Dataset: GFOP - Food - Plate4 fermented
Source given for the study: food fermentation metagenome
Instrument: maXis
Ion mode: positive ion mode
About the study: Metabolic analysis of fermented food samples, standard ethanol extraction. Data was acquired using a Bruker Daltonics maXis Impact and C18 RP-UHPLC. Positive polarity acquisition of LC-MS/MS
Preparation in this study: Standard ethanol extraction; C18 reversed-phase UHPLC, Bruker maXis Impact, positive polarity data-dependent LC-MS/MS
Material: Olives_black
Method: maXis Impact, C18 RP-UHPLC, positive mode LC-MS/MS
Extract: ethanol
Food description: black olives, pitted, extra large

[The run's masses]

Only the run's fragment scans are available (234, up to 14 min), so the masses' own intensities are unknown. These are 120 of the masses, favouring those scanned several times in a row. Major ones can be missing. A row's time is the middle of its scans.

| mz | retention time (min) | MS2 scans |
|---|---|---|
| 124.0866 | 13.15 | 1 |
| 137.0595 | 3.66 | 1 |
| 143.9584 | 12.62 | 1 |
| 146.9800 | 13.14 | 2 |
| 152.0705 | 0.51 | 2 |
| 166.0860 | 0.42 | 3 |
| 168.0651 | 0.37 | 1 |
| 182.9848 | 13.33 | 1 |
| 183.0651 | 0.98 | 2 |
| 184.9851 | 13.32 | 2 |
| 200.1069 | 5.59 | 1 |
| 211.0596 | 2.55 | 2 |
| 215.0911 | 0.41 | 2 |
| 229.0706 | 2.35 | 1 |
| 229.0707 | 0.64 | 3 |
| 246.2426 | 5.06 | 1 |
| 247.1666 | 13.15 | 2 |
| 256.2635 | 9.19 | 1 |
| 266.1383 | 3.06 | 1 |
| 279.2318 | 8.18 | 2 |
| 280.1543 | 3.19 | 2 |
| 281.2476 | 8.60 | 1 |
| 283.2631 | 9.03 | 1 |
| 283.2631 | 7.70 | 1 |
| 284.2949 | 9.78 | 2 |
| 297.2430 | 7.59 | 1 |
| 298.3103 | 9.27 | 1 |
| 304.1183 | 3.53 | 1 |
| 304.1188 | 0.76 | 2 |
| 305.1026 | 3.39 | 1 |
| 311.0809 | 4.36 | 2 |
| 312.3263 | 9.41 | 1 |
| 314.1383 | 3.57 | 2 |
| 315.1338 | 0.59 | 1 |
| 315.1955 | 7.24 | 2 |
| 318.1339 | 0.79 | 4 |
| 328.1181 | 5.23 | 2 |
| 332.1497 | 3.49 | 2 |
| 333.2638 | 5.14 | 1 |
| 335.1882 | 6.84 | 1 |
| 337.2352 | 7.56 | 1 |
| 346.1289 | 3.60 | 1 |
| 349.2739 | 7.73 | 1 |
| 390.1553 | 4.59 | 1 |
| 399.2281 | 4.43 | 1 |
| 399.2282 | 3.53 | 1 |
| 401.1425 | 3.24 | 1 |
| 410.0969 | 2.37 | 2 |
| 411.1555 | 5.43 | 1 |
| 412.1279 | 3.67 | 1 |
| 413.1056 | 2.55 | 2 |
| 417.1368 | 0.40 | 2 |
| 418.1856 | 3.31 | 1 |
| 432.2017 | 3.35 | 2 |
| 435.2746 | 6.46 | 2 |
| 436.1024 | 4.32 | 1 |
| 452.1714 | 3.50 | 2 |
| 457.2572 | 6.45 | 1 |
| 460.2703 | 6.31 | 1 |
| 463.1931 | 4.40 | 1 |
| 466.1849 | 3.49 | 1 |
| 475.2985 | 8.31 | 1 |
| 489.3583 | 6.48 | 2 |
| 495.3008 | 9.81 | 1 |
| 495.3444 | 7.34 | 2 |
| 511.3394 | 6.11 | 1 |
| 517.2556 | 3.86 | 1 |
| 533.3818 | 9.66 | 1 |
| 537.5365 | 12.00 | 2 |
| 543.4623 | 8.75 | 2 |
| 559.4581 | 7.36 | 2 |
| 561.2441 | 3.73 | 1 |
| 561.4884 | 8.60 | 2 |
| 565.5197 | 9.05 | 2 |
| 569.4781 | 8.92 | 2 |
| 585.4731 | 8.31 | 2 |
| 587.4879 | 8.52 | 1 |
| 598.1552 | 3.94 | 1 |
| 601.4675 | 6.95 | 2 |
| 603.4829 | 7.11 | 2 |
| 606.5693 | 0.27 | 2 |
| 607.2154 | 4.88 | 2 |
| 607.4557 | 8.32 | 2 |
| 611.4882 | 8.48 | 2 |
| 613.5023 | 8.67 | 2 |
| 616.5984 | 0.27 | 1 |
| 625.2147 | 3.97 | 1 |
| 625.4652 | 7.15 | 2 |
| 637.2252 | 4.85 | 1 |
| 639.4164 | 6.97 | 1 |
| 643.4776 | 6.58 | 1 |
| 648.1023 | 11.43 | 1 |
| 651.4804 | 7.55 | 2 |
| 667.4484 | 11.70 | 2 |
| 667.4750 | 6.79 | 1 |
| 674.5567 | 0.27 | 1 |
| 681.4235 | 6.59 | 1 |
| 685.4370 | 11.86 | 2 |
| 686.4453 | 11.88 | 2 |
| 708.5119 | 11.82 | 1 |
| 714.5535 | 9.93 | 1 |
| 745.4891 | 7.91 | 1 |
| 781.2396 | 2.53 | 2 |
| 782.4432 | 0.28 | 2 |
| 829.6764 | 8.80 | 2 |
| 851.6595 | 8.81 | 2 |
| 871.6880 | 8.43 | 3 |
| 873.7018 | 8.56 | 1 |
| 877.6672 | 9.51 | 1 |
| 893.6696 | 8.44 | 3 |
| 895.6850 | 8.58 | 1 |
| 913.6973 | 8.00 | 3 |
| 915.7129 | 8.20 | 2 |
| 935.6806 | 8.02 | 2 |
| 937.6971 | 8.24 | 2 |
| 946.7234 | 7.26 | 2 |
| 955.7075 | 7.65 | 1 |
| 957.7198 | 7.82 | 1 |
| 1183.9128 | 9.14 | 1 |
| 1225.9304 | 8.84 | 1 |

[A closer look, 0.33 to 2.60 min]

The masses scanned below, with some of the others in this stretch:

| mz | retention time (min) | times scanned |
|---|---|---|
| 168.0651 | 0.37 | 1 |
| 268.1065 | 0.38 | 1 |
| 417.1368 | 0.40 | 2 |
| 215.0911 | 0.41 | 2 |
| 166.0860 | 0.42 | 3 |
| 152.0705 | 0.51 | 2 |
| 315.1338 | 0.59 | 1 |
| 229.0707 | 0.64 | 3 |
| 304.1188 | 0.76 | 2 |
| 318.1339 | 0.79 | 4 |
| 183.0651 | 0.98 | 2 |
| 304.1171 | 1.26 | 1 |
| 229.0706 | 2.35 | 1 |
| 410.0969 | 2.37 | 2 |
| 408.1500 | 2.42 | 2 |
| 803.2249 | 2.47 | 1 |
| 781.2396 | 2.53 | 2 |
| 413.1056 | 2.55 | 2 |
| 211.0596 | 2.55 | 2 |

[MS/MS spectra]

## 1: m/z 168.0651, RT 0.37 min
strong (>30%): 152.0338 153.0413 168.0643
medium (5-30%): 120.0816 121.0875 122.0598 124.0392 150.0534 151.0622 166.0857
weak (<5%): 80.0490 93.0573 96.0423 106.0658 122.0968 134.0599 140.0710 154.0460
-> C8H10NO3+; most likely C8H9NO3 as [M+H]+. No structure assigned.
Peak assignments: 106.0658 C7H8N+ | 122.0598 C7H8NO+ | 124.0392 C6H6NO2+ | 140.0710 C7H10NO2+ | 152.0338 C7H6NO3+ | 153.0413 C7H7NO3+• | 168.0643 precursor

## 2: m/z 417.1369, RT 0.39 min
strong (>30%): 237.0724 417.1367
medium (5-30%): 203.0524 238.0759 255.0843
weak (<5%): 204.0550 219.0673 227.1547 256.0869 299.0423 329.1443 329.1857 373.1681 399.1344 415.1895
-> C16H26NaO11+; most likely C16H26O11 as [M+Na]+. No structure assigned. Class: Prenol lipids.
Peak assignments: 203.0524 C6H12NaO6+ | 237.0724 C10H14NaO5+ | 255.0843 C10H16NaO6+ | 329.1443 C12H25O10+ | 417.1367 precursor

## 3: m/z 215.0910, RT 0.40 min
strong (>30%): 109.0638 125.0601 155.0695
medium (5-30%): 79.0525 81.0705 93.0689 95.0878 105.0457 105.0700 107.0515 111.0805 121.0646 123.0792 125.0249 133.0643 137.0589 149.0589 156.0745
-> C10H15O5+; most likely C10H14O5 as [M+H]+. No structure assigned.
Peak assignments: 81.0705 C6H9+ | 93.0689 C7H9+ | 105.0700 C8H9+ | 109.0638 C7H9O+ | 111.0805 C7H11O+ | 121.0646 C8H9O+ | 125.0601 C7H9O2+ | 133.0643 C9H9O+ | 137.0589 C8H9O2+ | 149.0589 C9H9O2+ | 155.0695 C8H11O3+

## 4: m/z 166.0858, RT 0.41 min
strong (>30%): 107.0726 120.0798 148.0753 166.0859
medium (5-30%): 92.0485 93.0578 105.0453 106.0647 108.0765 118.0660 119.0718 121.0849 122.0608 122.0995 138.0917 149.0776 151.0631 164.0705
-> The ion is C9H12NO2+.
Peak assignments: 92.0485 C6H6N+ | 93.0578 C6H7N+• | 106.0647 C7H8N+ | 107.0726 C7H9N+• | 118.0660 C8H8N+ | 119.0718 C8H9N+• | 120.0798 C8H10N+ | 122.0608 C7H8NO+ | 138.0917 C8H12NO+ | 148.0753 C9H10NO+ | 151.0631 C8H9NO2+• | 166.0859 precursor

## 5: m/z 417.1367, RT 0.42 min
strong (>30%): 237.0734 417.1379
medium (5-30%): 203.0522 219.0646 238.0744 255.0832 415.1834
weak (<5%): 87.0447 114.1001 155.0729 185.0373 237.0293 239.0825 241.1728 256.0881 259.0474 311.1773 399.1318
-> C16H26NaO11+; most likely C16H26O11 as [M+Na]+. No structure assigned.
Peak assignments: 203.0522 C6H12NaO6+ | 219.0646 C12H11O4+ | 237.0734 C10H14NaO5+ | 255.0832 C10H16NaO6+ | 417.1379 precursor

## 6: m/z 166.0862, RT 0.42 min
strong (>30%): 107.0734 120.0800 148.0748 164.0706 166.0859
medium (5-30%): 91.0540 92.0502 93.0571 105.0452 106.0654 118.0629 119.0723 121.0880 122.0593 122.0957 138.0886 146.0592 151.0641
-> The ion is C9H12NO2+.
Peak assignments: 91.0540 C7H7+ | 92.0502 C6H6N+ | 106.0654 C7H8N+ | 107.0734 C7H9N+• | 119.0723 C8H9N+• | 120.0800 C8H10N+ | 122.0593 C7H8NO+ | 122.0957 C8H12N+ | 148.0748 C9H10NO+ | 166.0859 precursor

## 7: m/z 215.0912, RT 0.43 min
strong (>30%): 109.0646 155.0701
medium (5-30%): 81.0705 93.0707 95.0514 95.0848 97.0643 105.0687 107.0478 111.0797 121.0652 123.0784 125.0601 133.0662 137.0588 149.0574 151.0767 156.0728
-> C10H15O5+; most likely C10H14O5 as [M+H]+. No structure assigned.
Peak assignments: 81.0705 C6H9+ | 93.0707 C7H9+ | 95.0848 C7H11+ | 97.0643 C6H9O+ | 109.0646 C7H9O+ | 111.0797 C7H11O+ | 121.0652 C8H9O+ | 125.0601 C7H9O2+ | 137.0588 C8H9O2+ | 155.0701 C8H11O3+

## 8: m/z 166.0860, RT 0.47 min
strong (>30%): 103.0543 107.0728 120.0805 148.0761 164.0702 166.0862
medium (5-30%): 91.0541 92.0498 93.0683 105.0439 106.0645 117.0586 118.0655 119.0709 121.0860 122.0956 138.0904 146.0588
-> C9H12NO2+; most likely C9H11NO2 as [M+H]+. No structure assigned.
Structure candidates for C9H11NO2 [M+H]+, most likely first: 2-ethyl-6-methylpyridine-3-carboxylic acid, CCc1nc(C)ccc1C(=O)O 14% | something else 86%
Peak assignments: 91.0541 C7H7+ | 92.0498 C6H6N+ | 103.0543 C8H7+ | 106.0645 C7H8N+ | 107.0728 C7H9N+• | 118.0655 C8H8N+ | 120.0805 C8H10N+ | 122.0956 C8H12N+ | 138.0904 C8H12NO+ | 148.0761 C9H10NO+ | 166.0862 precursor

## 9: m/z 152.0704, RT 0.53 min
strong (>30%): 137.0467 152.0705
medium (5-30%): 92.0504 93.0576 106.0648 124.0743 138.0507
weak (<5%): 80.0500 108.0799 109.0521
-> [M+H]+ of C8H9NO2; best candidate, uncertain: 4-(Methylamino)benzoic acid, CNc1ccc(C(=O)O)cc1. Class: Benzene and substituted derivatives.
Structure candidates for C8H9NO2 [M+H]+, most likely first: 4-(Methylamino)benzoic acid, CNc1ccc(C(=O)O)cc1 55% | 3-(methylamino)benzoic acid, CNc1cccc(C(=O)O)c1 9% | 2-ethylisonicotinic acid, CCc1cc(C(=O)O)ccn1 9% | something else 27%
Peak assignments: 80.0500 C5H6N+ | 92.0504 C6H6N+ | 93.0576 C6H7N+• | 106.0648 C7H8N+ | 137.0467 C7H7NO2+• | 152.0705 precursor

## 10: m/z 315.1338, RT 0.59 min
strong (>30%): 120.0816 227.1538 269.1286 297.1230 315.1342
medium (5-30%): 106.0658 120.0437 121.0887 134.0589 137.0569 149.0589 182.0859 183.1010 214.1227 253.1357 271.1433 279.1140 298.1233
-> C17H19N2O4+; most likely C17H18N2O4 as [M+H]+. No structure assigned.
Peak assignments: 106.0658 C7H8N+ | 120.0437 C7H6NO+ | 120.0816 C8H10N+ | 121.0887 C8H11N+• | 134.0589 C8H8NO+ | 149.0589 C9H9O2+ | 183.1010 C10H15O3+ | 214.1227 C14H16NO+ | 227.1538 C15H19N2+ | 269.1286 C16H17N2O2+ | 271.1433 C16H19N2O2+ | 279.1140 C17H15N2O2+ | 297.1230 C17H17N2O3+ | 315.1342 precursor

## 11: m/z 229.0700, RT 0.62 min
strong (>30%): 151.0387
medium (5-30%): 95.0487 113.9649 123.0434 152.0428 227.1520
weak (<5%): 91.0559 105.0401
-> C10H13O6+; most likely C10H12O6 as [M+H]+. No structure assigned.
Peak assignments: 95.0487 C6H7O+ | 123.0434 C7H7O2+ | 151.0387 C8H7O3+

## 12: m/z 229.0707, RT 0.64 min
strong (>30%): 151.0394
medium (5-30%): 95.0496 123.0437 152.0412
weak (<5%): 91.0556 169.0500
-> C10H13O6+; most likely C10H12O6 as [M+H]+. No structure assigned.
Peak assignments: 95.0496 C6H7O+ | 123.0437 C7H7O2+ | 151.0394 C8H7O3+ | 169.0500 C8H9O4+

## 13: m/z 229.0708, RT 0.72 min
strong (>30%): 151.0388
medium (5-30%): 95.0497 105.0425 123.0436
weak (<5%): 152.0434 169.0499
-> C10H13O6+; most likely C10H12O6 as [M+H]+. No structure assigned.
Peak assignments: 95.0497 C6H7O+ | 123.0436 C7H7O2+ | 151.0388 C8H7O3+

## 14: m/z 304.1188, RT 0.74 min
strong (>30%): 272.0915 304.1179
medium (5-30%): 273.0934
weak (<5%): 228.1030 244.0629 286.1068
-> Best formula C16H17NO5 as [M+H]+; not identified further.
Peak assignments: 228.1030 C14H14NO2+ | 272.0915 C15H14NO4+ | 286.1068 C16H16NO4+ | 304.1179 precursor

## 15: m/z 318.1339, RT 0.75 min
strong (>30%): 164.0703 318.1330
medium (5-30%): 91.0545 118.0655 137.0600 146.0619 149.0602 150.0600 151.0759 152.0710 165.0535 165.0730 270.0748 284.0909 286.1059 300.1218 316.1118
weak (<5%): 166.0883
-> C17H20NO5+; most likely C17H19NO5 as [M+H]+. No structure assigned.
Peak assignments: 91.0545 C7H7+ | 118.0655 C8H8N+ | 137.0600 C8H9O2+ | 149.0602 C9H9O2+ | 151.0759 C9H11O2+ | 152.0710 C8H10NO2+ | 164.0703 C9H10NO2+ | 165.0535 C9H9O3+ | 270.0748 C15H12NO4+ | 284.0909 C16H14NO4+ | 286.1059 C16H16NO4+ | 300.1218 C17H18NO4+ | 318.1330 precursor

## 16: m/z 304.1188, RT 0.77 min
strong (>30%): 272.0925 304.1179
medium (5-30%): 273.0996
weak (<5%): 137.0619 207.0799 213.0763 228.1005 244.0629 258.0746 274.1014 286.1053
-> C16H18NO5+ fits the precursor's mass; [M+H]+ of C16H17NO5. Structure not assigned.
Peak assignments: 207.0799 C15H11O+ | 228.1005 C14H14NO2+ | 258.0746 C14H12NO4+ | 272.0925 C15H14NO4+ | 273.0996 C15H15NO4+• | 286.1053 C16H16NO4+ | 304.1179 precursor

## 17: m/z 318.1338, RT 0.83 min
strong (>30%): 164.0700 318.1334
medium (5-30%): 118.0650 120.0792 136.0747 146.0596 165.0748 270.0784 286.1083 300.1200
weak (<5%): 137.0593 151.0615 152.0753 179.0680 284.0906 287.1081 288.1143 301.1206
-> C17H20NO5+; most likely C17H19NO5 as [M+H]+. No structure assigned.
Peak assignments: 118.0650 C8H8N+ | 136.0747 C8H10NO+ | 146.0596 C9H8NO+ | 164.0700 C9H10NO2+ | 286.1083 C16H16NO4+ | 318.1334 precursor

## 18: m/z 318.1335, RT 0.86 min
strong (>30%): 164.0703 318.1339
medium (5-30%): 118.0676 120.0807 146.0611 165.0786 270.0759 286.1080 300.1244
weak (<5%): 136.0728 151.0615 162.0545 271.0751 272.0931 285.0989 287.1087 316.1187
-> Tentative composition C17H20NO5+.
Peak assignments: 120.0807 C8H10N+ | 162.0545 C9H8NO2+ | 164.0703 C9H10NO2+ | 270.0759 C15H12NO4+ | 286.1080 C16H16NO4+ | 300.1244 C17H18NO4+ | 318.1339 precursor

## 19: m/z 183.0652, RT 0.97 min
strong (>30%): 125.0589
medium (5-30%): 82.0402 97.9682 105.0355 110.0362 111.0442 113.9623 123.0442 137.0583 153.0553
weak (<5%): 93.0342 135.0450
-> C9H11O4+; most likely C9H10O4 as [M+H]+. No structure assigned.
Peak assignments: 93.0342 C6H5O+ | 110.0362 C6H6O2+• | 111.0442 C6H7O2+ | 123.0442 C7H7O2+ | 125.0589 C7H9O2+ | 135.0450 C8H7O2+ | 153.0553 C8H9O3+

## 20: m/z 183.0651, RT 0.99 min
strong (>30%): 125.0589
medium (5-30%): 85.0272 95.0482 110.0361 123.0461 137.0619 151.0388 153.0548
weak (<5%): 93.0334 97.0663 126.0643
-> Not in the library, but it fragments like Penicillic acid (C=C(C)C(=O)C(=CC(=O)O)OC) offset by +12.0000 = +C. 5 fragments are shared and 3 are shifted. Formula C9H10O4, [M+H]+. The scaffold is a hypothesis.
Peak assignments: 93.0334 C6H5O+ | 95.0482 C6H7O+ | 110.0361 C6H6O2+• | 125.0589 C7H9O2+ | 151.0388 C8H7O3+ | 153.0548 C8H9O3+

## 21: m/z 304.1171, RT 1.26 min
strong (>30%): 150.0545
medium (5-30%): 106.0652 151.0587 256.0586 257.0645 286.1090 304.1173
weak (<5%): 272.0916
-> Tentative composition C16H18NO5+.
Peak assignments: 106.0652 C7H8N+ | 150.0545 C8H8NO2+ | 256.0586 C14H10NO4+ | 272.0916 C15H14NO4+ | 304.1173 precursor

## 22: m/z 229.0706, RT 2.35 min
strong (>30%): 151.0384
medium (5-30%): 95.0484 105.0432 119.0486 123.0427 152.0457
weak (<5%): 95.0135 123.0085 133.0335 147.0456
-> The ion is C10H13O6+. Possibly formed in the source.
Peak assignments: 95.0484 C6H7O+ | 119.0486 C8H7O+ | 151.0384 C8H7O3+

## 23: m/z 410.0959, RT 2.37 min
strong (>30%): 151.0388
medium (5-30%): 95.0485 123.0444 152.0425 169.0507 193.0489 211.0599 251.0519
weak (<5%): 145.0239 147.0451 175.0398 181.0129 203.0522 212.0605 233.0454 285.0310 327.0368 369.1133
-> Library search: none. Candidate ion formulas, none certain: C13H21N3O10P+ 0.09. By mass alone: 123.0444 C7H7O2+.

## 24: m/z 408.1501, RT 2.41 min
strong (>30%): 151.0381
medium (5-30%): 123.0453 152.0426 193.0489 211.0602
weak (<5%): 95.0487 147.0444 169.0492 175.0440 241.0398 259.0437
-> Neutral formula C16H22O11 ([M+NH4]+); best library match Secologanoside 7-methyl ester, SMILES C=CC1C(OC2OC(CO)C(O)C(O)C2O)OC=C(C(=O)O)C1CC(=O)O. No standard was run, so an isomer is possible.
Peak assignments: 95.0487 C6H7O+ | 147.0444 C9H7O2+ | 151.0381 C8H7O3+ | 169.0492 C8H9O4+ | 193.0489 C10H9O4+ | 211.0602 C10H11O5+

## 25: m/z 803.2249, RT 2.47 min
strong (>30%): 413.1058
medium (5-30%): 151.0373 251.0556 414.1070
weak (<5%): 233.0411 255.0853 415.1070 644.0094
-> Elutes with scan 24, and together they fit one molecule, C16H22O11, as [M+NH4]+ there and [2M+Na]+ here. The ion is then C32H44NaO22+.
Peak assignments: 151.0373 C6H8NaO3+ | 251.0556 C12H11O6+

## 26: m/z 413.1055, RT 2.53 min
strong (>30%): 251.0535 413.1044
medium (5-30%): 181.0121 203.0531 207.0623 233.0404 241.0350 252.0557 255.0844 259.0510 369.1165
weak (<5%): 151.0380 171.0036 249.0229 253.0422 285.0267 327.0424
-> Formula C16H22O11, ion [M+Na]+. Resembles Secologanoside 7-methyl ester (C=CC1C(OC2OC(CO)C(O)C(O)C2O)OC=C(C(=O)O)C1CC(=O)O) but not peak for peak; possibly an isomer. (Lipids and lipid-like molecules > Prenol lipids).
Peak assignments: 181.0121 C8H5O5+ | 203.0531 C6H12NaO6+ | 207.0623 C9H12NaO4+ | 233.0404 C10H10NaO5+ | 251.0535 C10H12NaO6+ | 369.1165 C15H22NaO9+ | 413.1044 precursor

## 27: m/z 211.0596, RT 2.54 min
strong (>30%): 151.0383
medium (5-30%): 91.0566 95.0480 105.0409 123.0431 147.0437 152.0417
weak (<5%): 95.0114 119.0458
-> Tentative composition C10H11O5+.
Peak assignments: 95.0480 C6H7O+ | 123.0431 C7H7O2+ | 147.0437 C9H7O2+ | 151.0383 C8H7O3+

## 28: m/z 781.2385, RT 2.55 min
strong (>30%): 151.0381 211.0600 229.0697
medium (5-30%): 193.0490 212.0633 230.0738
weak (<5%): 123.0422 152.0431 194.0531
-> Tentative composition C32H45O22+.
Structure candidates for C16H22O11 [2M+H]+, most likely first: Secologanoside 7-methyl ester, C=CC1C(OC2OC(CO)C(O)C(O)C2O)OC=C(C(=O)O)C1CC(=O)O 14% | something else 86%
Peak assignments: 151.0381 C8H7O3+ | 193.0490 C10H9O4+ | 211.0600 C10H11O5+ | 229.0697 C10H13O6+

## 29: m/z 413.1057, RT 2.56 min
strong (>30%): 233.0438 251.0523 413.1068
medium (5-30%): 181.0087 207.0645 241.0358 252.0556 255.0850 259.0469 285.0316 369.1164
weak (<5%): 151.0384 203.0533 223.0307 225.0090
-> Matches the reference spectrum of Secologanoside 7-methyl ester. Formula C16H22O11, ion [M+Na]+, structure C=CC1C(OC2OC(CO)C(O)C(O)C2O)OC=C(C(=O)O)C1CC(=O)O. Stereochemistry is not determined.
Peak assignments: 203.0533 C6H12NaO6+ | 207.0645 C11H11O4+ | 251.0523 C10H12NaO6+ | 369.1164 C15H22NaO9+ | 413.1068 precursor

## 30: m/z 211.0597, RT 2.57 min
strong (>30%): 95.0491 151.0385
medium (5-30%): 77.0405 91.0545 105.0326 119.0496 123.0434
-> Tentative composition C10H11O5+.
Peak assignments: 91.0545 C7H7+ | 95.0491 C6H7O+ | 105.0326 C7H5O+ | 119.0496 C8H7O+ | 123.0434 C7H7O2+ | 151.0385 C8H7O3+

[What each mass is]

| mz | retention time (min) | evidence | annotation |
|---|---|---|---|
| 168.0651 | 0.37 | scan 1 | probably C8H9NO3 [M+H]+ |
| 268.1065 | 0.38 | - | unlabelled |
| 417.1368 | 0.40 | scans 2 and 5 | probably C16H26O11 [M+Na]+ |
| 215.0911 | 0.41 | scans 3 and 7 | probably C10H14O5 [M+H]+ |
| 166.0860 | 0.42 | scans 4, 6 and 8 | probably C9H11NO2 [M+H]+ |
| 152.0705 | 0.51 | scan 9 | tentatively 4-(Methylamino)benzoic acid, C8H9NO2 [M+H]+ |
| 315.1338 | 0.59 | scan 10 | probably C17H18N2O4 [M+H]+ |
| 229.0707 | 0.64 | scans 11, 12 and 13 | probably C10H12O6 [M+H]+ |
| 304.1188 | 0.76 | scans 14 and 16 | probably C16H17NO5 [M+H]+ |
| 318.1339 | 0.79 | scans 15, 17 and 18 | probably C17H19NO5 [M+H]+ |
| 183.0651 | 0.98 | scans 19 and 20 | probably C9H10O4 [M+H]+ |
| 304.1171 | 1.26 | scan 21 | tentatively C16H18NO5+ |
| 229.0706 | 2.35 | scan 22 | C10H13O6+ |
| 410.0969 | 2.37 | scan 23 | unlabelled |
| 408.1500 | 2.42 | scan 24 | putatively Secologanoside 7-methyl ester or an isomer, C16H22O11 [M+NH4]+ |
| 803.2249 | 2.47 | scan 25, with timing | probably [2M+Na]+ of the molecule that gives 408.1500 (putatively Secologanoside 7-methyl ester or an isomer) |
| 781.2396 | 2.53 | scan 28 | tentatively C32H45O22+ |
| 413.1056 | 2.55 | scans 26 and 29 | putatively Secologanoside 7-methyl ester or an isomer, C16H22O11 [M+Na]+ |
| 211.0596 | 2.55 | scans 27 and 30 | tentatively C10H11O5+ |

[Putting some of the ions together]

- At 2.42 min, 2 masses probably come from one molecule, putatively Secologanoside 7-methyl ester or an isomer (C16H22O11): 408.1500 [M+NH4]+ and 803.2249 [2M+Na]+.